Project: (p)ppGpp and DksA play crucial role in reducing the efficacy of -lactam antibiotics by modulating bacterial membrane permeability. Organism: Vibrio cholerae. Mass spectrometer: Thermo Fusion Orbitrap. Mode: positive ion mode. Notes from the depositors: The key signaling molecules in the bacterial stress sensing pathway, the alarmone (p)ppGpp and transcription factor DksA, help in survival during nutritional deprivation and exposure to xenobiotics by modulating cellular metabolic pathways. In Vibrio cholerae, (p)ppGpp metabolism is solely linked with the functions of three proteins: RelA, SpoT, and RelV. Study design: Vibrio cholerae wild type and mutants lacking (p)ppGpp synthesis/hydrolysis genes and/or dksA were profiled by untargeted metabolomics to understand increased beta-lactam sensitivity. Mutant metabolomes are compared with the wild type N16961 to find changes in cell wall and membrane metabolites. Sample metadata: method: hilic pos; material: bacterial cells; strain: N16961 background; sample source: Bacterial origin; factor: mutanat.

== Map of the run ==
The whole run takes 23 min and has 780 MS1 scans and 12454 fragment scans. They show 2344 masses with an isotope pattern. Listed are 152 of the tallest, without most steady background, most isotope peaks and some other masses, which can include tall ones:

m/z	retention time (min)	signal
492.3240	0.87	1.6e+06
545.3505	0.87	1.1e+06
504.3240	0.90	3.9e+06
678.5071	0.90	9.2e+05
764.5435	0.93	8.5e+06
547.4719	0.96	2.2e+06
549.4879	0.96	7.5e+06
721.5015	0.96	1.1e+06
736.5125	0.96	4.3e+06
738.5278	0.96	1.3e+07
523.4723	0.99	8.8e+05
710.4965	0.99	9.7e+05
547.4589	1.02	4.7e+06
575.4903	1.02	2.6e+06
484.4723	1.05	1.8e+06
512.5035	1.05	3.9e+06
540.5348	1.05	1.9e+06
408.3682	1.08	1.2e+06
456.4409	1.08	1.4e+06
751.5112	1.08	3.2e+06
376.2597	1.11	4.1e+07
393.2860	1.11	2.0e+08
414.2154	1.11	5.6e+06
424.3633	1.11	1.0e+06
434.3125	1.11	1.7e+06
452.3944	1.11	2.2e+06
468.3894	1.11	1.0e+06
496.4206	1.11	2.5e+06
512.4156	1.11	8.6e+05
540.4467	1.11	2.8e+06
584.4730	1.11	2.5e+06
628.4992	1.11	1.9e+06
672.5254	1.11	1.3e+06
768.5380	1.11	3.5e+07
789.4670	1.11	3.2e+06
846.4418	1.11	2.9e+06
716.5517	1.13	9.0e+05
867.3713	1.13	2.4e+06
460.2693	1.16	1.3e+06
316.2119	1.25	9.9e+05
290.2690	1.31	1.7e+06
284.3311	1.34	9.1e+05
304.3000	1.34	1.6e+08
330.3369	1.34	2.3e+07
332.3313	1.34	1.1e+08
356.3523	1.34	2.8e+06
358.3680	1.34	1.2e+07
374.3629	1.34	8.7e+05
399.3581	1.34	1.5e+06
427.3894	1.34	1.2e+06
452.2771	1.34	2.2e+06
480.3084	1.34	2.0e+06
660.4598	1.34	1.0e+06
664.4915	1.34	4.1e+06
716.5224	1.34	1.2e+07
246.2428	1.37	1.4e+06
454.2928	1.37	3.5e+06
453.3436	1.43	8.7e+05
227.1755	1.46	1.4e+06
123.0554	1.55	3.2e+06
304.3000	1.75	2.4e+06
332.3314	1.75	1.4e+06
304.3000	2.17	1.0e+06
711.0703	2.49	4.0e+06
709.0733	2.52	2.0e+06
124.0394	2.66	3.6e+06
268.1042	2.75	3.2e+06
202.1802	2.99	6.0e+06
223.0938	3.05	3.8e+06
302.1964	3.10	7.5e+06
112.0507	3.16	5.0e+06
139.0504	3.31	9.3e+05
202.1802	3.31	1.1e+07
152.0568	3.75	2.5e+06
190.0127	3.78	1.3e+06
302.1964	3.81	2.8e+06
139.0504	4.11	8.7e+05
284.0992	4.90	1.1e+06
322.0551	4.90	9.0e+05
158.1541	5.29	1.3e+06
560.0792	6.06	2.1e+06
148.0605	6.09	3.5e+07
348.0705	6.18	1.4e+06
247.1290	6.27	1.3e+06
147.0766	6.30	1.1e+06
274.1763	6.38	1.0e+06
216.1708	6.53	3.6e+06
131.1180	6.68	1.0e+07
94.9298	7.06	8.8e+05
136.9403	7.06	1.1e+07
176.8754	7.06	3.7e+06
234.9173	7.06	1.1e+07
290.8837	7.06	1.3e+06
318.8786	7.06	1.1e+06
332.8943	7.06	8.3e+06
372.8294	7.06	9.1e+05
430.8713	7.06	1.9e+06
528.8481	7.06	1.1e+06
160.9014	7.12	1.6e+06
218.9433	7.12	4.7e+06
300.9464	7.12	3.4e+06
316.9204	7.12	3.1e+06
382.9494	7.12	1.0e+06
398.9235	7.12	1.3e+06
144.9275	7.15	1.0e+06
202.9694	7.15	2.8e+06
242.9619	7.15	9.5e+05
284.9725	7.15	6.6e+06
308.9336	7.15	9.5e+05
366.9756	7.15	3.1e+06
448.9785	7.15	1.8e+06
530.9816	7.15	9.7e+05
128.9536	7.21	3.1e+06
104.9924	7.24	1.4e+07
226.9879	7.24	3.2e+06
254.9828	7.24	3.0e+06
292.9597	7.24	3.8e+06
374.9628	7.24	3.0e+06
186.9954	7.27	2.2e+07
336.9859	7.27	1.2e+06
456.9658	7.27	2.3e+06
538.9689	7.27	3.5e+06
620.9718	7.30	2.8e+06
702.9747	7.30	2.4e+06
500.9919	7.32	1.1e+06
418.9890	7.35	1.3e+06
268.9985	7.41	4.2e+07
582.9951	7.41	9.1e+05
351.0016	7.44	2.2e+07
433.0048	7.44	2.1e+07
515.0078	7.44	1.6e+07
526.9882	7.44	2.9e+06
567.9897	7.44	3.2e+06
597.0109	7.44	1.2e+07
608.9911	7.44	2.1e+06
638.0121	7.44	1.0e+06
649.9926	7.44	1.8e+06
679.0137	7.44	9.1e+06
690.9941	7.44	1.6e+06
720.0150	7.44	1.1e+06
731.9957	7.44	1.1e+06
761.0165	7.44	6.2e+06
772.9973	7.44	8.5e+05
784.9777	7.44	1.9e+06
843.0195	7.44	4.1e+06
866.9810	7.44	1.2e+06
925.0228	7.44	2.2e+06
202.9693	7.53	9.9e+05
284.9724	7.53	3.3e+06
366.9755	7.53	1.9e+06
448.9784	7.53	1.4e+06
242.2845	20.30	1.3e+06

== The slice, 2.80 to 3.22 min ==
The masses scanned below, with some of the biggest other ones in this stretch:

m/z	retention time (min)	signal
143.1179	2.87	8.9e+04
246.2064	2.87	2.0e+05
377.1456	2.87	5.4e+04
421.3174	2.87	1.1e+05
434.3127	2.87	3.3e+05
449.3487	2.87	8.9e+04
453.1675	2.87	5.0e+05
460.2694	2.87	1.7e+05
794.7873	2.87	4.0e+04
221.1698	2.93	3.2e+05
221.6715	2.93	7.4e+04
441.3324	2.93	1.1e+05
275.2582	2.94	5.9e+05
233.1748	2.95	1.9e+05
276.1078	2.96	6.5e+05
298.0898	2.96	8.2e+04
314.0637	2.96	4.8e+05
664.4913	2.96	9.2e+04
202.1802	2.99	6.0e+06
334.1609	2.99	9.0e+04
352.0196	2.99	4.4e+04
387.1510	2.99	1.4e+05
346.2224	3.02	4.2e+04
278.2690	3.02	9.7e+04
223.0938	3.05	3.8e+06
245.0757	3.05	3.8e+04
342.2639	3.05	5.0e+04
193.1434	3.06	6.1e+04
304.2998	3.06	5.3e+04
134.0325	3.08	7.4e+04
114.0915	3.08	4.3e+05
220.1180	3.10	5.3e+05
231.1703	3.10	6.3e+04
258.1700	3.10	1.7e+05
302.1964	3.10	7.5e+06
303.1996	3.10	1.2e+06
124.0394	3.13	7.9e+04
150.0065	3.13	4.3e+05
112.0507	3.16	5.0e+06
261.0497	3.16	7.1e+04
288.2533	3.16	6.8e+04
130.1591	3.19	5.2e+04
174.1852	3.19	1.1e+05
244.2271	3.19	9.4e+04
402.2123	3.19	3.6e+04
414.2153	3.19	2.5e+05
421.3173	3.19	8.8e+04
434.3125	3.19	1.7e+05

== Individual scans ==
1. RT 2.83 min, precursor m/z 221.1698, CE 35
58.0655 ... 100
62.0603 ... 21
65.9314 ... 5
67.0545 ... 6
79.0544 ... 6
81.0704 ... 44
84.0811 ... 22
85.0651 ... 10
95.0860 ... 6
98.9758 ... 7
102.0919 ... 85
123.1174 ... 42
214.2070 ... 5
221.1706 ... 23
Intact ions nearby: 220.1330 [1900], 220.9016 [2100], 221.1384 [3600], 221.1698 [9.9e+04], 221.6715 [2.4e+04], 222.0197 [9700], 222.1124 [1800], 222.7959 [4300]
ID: Reads as multiply charged ion. This ion alone may not settle the call.

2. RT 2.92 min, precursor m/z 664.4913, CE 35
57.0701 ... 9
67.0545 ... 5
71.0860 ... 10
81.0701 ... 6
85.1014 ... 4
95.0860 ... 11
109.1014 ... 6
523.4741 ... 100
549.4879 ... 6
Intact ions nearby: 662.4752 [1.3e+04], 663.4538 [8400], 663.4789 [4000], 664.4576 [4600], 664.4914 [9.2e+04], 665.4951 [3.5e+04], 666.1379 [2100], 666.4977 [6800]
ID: Fragments are those of a phosphatidylethanolamine. Mass fits PE 30:0, C35H70NO8P, as [M+H]+.
Assigned peaks: 57.0701: C4H9+ | 67.0545: C5H7+ | 71.0860: C5H11+ | 81.0701: C6H9+ | 85.1014: C6H13+ | 95.0860: C7H11+ | 109.1014: C8H13+ | 523.4741: C33H63O4+

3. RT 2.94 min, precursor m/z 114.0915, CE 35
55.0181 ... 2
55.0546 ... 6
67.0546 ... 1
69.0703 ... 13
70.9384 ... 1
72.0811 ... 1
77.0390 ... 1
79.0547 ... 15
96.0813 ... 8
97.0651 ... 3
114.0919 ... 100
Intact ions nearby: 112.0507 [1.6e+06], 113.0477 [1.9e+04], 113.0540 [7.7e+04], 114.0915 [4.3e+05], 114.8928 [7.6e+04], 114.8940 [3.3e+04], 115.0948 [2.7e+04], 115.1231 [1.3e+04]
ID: Composition C6H12NO+; not identified further.
Assigned peaks: 55.0181: C3H3O+ (C3H9N lost) | 55.0546: C4H7+ (C2H5NO lost) | 67.0546: C5H7+ (CH5NO lost) | 69.0703: C5H9+ (CH3NO lost) | 72.0811: C4H10N+ (C2H2O lost) | 79.0547: C6H7+ (H2O + NH3 lost) | 96.0813: C6H10N+ (H2O lost) | 97.0651: C6H9O+ (NH3 lost) | 114.0919: C6H12NO+ precursor

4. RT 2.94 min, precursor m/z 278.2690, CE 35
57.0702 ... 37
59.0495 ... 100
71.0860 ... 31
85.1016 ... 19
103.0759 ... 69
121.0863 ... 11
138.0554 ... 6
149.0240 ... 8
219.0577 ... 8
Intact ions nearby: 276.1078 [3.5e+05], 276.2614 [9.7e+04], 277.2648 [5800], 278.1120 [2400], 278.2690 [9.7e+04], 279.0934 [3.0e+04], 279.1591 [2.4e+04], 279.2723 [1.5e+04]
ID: Tentatively 1-[2-(2-methoxyethoxy)ethoxy]decane, CCCCCCCCCCOCCOCCOC or a related isomer (C15H32O3, [M+NH4]+). Class: Organooxygen compounds.
Assigned peaks: 57.0702: C4H9+ | 59.0495: C3H7O+ | 71.0860: C5H11+ | 85.1016: C6H13+ | 103.0759: C5H11O2+ | 121.0863: C5H13O3+

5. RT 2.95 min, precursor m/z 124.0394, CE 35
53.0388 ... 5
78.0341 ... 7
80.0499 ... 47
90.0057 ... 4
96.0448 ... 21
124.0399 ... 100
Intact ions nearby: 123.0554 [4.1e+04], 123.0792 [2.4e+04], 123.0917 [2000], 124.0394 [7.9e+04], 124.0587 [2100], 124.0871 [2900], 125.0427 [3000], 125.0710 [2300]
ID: Tentatively nicotinic acid, O=C(O)c1cccnc1 (C6H5NO2, [M+H]+).
Assigned peaks: 53.0388: C4H5+ (C2HNO2 lost) | 78.0341: C5H4N+ (CH2O2 lost) | 80.0499: C5H6N+ (CO2 lost) | 96.0448: C5H6NO+ (CO lost) | 124.0399: C6H6NO2+ precursor
Chance of each structure for C6H5NO2 [M+H]+: nicotinic acid, O=C(O)c1cccnc1: 0.63 | Isonicotinic acid, O=C(O)c1ccncc1: 0.09 | none of these: 0.28

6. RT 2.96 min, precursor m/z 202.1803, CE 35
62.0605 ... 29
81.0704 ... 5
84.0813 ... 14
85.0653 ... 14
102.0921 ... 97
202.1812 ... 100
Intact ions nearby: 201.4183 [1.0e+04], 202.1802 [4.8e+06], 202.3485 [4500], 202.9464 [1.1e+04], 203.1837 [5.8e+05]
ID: [M+H]+, C11H23NO2, CC1(C)CC(O)CC(C)(C)N1CCO, 4-Hydroxy-1-(2-hydroxyethyl)-2,2,6,6-tetramethylpiperidine [level 2].
Assigned peaks: 62.0605: C2H8NO+ | 81.0704: C6H9+ | 84.0813: C5H10N+ tetrahydropyridinium (piperidine type) | 85.0653: C5H9O+ | 102.0921: C5H12NO+ | 202.1812: C11H24NO2+ precursor

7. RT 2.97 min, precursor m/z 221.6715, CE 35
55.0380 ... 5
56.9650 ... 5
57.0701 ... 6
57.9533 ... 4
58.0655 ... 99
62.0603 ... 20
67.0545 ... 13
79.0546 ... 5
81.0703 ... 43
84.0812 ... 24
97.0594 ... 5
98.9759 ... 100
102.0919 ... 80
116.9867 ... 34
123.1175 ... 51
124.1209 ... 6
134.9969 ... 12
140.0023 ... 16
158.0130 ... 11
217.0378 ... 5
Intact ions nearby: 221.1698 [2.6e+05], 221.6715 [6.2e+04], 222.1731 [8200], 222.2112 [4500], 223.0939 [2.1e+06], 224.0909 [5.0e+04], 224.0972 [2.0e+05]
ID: Unknown. The spectrum may be mixed.

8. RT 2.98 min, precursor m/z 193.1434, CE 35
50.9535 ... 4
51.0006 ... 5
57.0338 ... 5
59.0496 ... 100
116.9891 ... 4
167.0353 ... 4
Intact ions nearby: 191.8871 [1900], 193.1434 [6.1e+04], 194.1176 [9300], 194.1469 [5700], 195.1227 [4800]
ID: Composition C9H21O4+; not identified further.
Assigned peaks: 57.0338: C3H5O+ | 59.0496: C3H7O+
Chance of each structure for C9H20O4 [M+H]+: 2-[2-(2-hydroxypropoxy)propoxy]propan-1-ol, CC(O)COC(C)COC(C)CO: 0.26 | 3-[3-(3-hydroxypropoxy)propoxy]propan-1-ol, OCCCOCCCOCCCO: 0.11 | CC(CO)OCCCOCCCO (in silico): 0.04 | none of these: 0.59

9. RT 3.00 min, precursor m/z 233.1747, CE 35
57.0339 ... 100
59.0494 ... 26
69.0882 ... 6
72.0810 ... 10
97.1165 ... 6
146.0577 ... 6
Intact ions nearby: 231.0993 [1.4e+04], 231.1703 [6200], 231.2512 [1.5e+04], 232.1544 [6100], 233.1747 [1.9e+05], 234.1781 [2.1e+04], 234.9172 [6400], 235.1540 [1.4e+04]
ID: Composition C12H25O4+; not identified further.
Assigned peaks: 57.0339: C3H5O+ | 59.0494: C3H7O+
Chance of each structure: Tetrapropylene glycol, CC(O)COC(C)COC(C)COC(C)CO as [M+H-H2O]+: 0.04 | CC(O)COC(C)COCC(C)OCC(C)O as [M+H-H2O]+: 0.03 | CC=COCC(C)OCC(C)OCC(C)O as [M+H]+: 0.03 | none of these: 0.90

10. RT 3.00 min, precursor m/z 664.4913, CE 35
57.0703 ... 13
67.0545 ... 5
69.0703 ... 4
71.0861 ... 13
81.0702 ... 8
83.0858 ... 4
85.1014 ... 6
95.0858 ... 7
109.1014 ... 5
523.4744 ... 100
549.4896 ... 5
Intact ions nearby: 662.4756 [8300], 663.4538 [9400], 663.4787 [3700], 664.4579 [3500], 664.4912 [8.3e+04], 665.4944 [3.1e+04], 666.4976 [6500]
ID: Fragments are those of a phosphatidylethanolamine. Mass fits PE 30:0, C35H70NO8P, as [M+H]+.
Assigned peaks: 57.0703: C4H9+ | 67.0545: C5H7+ | 69.0703: C5H9+ | 71.0861: C5H11+ | 81.0702: C6H9+ | 83.0858: C6H11+ | 85.1014: C6H13+ | 95.0858: C7H11+ | 109.1014: C8H13+ | 523.4744: C33H63O4+

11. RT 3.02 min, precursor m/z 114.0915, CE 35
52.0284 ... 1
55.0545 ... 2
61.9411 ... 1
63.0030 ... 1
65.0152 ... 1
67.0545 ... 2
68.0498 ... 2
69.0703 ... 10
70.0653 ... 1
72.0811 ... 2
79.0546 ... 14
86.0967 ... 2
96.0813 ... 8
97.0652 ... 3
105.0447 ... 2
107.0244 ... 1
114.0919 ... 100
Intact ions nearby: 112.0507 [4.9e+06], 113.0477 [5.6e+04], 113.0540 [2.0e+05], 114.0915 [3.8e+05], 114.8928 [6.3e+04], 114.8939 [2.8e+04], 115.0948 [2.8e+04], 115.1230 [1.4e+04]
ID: Composition C6H12NO+; not identified further.
Assigned peaks: 55.0545: C4H7+ (C2H5NO lost) | 67.0545: C5H7+ (CH5NO lost) | 68.0498: C4H6N+ (C2H6O lost) | 69.0703: C5H9+ (CH3NO lost) | 70.0653: C4H8N+ (C2H4O lost) | 72.0811: C4H10N+ (C2H2O lost) | 79.0546: C6H7+ (H2O + NH3 lost) | 86.0967: C5H12N+ (CO lost) | 96.0813: C6H10N+ (H2O lost) | 97.0652: C6H9O+ (NH3 lost) | 114.0919: C6H12NO+ precursor

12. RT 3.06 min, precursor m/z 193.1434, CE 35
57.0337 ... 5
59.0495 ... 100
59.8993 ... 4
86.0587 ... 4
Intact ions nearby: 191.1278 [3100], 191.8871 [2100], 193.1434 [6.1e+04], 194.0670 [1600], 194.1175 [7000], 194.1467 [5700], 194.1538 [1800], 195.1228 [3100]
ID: Composition C9H21O4+; not identified further.
Assigned peaks: 57.0337: C3H5O+ | 59.0495: C3H7O+
Chance of each structure for C9H20O4 [M+H]+: 2-[2-(2-hydroxypropoxy)propoxy]propan-1-ol, CC(O)COC(C)COC(C)CO: 0.26 | CC(CO)OCCCOCCCO (in silico): 0.04 | CCOCCC(OCC)OCCO (in silico): 0.03 | none of these: 0.67

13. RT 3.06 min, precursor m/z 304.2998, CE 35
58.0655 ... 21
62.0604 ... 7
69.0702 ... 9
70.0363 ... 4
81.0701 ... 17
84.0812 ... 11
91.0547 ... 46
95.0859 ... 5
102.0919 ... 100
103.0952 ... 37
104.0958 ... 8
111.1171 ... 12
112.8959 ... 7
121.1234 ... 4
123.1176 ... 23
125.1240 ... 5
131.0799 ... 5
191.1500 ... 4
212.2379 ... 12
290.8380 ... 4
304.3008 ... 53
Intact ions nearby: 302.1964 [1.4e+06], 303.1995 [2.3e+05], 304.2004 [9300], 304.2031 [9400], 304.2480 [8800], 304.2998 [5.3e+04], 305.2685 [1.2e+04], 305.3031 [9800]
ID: Best ion formula, uncertain: C21H38N+.
Assigned peaks: 58.0655: C3H8N+ | 69.0702: C5H9+ | 81.0701: C6H9+ | 84.0812: C5H10N+ | 91.0547: C7H7+ | 95.0859: C7H11+ | 111.1171: C8H15+ | 123.1176: C9H15+ | 212.2379: C14H30N+ (C7H8 lost) | 304.3008: C21H38N+ precursor

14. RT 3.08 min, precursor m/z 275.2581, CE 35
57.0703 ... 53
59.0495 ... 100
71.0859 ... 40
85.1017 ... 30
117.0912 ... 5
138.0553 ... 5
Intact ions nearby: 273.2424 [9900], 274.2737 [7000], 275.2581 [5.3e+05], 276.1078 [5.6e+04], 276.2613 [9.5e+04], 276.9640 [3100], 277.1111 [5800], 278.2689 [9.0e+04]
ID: Likely formula C16H34O3 ([M+H]+, ion C16H35O3+).
Assigned peaks: 57.0703: C4H9+ | 59.0495: C3H7O+ | 71.0859: C5H11+ | 85.1017: C6H13+ | 117.0912: C6H13O2+
Chance of each structure for C16H34O3 [M+H]+: 1-(1-decoxypropan-2-yloxy)propan-2-ol, CCCCCCCCCCOCC(C)OCC(C)O: 0.11 | CC(C)CCCC(C)CCOCC(C)OCC(C)O (in silico): 0.08 | none of these: 0.81

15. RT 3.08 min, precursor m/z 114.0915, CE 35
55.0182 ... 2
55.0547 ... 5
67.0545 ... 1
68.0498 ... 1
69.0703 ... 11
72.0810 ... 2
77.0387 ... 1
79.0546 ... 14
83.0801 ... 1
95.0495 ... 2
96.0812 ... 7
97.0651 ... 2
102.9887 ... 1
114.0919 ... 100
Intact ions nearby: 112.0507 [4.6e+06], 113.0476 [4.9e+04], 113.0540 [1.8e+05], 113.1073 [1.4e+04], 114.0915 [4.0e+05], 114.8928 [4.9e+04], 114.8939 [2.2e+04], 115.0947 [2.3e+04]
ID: Composition C6H12NO+; not identified further.
Assigned peaks: 55.0182: C3H3O+ (C3H9N lost) | 55.0547: C4H7+ (C2H5NO lost) | 67.0545: C5H7+ (CH5NO lost) | 68.0498: C4H6N+ (C2H6O lost) | 69.0703: C5H9+ (CH3NO lost) | 72.0810: C4H10N+ (C2H2O lost) | 79.0546: C6H7+ (H2O + NH3 lost) | 96.0812: C6H10N+ (H2O lost) | 97.0651: C6H9O+ (NH3 lost) | 114.0919: C6H12NO+ precursor

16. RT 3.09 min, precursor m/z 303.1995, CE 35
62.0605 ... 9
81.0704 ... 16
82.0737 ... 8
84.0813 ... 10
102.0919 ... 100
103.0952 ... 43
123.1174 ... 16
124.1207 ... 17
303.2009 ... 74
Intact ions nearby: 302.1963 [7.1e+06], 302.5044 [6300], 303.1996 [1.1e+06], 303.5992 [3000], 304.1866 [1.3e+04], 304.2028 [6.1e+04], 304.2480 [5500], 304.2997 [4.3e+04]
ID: Tentatively CC1(C)CC(OC(=O)CCC(=O)O)CC(C)(C)N1CCO (C15H27NO5, [M+H]+). The selected precursor is its M+1 isotope peak.

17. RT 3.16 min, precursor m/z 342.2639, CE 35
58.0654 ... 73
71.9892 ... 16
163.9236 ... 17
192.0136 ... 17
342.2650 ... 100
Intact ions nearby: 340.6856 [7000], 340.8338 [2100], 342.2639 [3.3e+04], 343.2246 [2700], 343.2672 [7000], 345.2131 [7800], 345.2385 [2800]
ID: Best ion formula, uncertain: C19H36NO4+.
Assigned peaks: 58.0654: C3H8N+ | 342.2650: C19H36NO4+ precursor
Chance of each structure for C19H35NO4 [M+H]+: CC1(C)CC(OC(=O)CCCCCCCCC(=O)O)CC(C)(C)N1: 0.15 | none of these: 0.85

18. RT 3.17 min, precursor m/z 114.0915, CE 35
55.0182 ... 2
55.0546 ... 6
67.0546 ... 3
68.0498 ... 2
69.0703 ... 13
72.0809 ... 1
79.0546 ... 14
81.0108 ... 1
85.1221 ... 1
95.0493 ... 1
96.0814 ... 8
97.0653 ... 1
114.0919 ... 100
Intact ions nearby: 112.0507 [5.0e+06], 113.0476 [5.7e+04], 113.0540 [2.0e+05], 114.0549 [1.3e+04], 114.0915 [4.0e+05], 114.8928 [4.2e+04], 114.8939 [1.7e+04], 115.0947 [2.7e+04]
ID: Composition C6H12NO+; not identified further.
Assigned peaks: 55.0182: C3H3O+ (C3H9N lost) | 55.0546: C4H7+ (C2H5NO lost) | 67.0546: C5H7+ (CH5NO lost) | 68.0498: C4H6N+ (C2H6O lost) | 69.0703: C5H9+ (CH3NO lost) | 72.0809: C4H10N+ (C2H2O lost) | 79.0546: C6H7+ (H2O + NH3 lost) | 96.0814: C6H10N+ (H2O lost) | 97.0653: C6H9O+ (NH3 lost) | 114.0919: C6H12NO+ precursor

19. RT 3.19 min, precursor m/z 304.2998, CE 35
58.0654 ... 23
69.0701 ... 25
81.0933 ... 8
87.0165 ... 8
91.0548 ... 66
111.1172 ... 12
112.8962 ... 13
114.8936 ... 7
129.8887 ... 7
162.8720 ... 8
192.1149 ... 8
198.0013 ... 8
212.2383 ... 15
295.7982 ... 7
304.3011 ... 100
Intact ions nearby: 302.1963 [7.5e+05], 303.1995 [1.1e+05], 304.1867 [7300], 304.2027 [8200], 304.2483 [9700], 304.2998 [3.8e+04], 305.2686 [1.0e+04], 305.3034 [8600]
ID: Composition C21H38N+; not identified further. Class: Benzene and substituted derivatives.
Assigned peaks: 58.0654: C3H8N+ | 69.0701: C5H9+ | 91.0548: C7H7+ | 111.1172: C8H15+ | 212.2383: C14H30N+ (C7H8 lost) | 304.3011: C21H38N+ precursor

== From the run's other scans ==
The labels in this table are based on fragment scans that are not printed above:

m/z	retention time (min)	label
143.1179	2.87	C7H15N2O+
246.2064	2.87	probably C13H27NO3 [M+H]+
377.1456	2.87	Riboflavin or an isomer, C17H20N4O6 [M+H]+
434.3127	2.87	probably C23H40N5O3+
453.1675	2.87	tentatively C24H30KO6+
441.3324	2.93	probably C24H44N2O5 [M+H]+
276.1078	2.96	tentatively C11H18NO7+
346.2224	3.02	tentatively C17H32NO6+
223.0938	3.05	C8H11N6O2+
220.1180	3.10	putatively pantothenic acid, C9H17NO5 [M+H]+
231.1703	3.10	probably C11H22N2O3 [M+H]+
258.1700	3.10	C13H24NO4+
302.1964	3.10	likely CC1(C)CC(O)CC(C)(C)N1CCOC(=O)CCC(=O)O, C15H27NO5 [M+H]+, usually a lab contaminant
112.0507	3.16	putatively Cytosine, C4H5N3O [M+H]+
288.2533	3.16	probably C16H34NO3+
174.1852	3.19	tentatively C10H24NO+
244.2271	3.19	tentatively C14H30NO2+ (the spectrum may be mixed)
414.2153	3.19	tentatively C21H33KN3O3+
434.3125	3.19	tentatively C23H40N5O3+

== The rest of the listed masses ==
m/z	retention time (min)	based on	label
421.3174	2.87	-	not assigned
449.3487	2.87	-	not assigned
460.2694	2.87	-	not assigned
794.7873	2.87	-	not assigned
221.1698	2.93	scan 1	probably a multiply charged ion
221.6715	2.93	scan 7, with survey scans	probably an isotope peak of 221.1698
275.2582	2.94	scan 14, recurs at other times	probably C16H34O3 [M+H]+ (perhaps background, or a peak's tail)
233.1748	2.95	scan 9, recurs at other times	C12H25O4+ (perhaps background, or a peak's tail)
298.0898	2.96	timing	probably [M+Na]+ of the molecule that gives 276.1078 (tentatively C11H17NO7)
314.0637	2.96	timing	probably [M+K]+ of the molecule that gives 276.1078 (tentatively C11H17NO7)
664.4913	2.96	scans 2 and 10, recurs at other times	PE 30:0, C35H70NO8P [M+H]+ (perhaps background, or a peak's tail)
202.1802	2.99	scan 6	putatively 4-Hydroxy-1-(2-hydroxyethyl)-2,2,6,6-tetramethylpiperidine, C11H23NO2 [M+H]+, usually a lab contaminant
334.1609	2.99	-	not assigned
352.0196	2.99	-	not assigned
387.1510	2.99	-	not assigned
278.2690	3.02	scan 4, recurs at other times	tentatively 1-[2-(2-methoxyethoxy)ethoxy]decane or an isomer, C15H32O3 [M+NH4]+, usually a lab contaminant (perhaps background, or a peak's tail)
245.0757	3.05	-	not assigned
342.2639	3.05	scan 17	tentatively C19H36NO4+
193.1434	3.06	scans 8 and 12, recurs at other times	C9H21O4+ (perhaps background, or a peak's tail)
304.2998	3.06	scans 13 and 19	tentatively C21H38N+
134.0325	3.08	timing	probably [M+Na]+ of the molecule that gives 112.0507 (putatively Cytosine)
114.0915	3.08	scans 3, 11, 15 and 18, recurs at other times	C6H12NO+ (perhaps background, or a peak's tail)
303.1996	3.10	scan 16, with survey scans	probably an isotope peak of 302.1964
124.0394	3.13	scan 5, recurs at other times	tentatively nicotinic acid, C6H5NO2 [M+H]+ (perhaps background, or a peak's tail)
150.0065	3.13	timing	probably [M+K]+ of the molecule that gives 112.0507 (putatively Cytosine)
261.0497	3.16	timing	probably [2M+K]+ of the molecule that gives 112.0507 (putatively Cytosine)
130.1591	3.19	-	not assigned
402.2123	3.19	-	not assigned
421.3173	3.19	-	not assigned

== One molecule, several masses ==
- At 2.96 min, 3 masses probably come from one molecule, C11H17NO7: 276.1078 [M+H]+, 298.0898 [M+Na]+ and 314.0637 [M+K]+.
- At 3.16 min, 4 masses probably come from one molecule, putatively Cytosine (C4H5N3O): 112.0507 [M+H]+, 134.0325 [M+Na]+, 150.0065 [M+K]+ and 261.0497 [2M+K]+.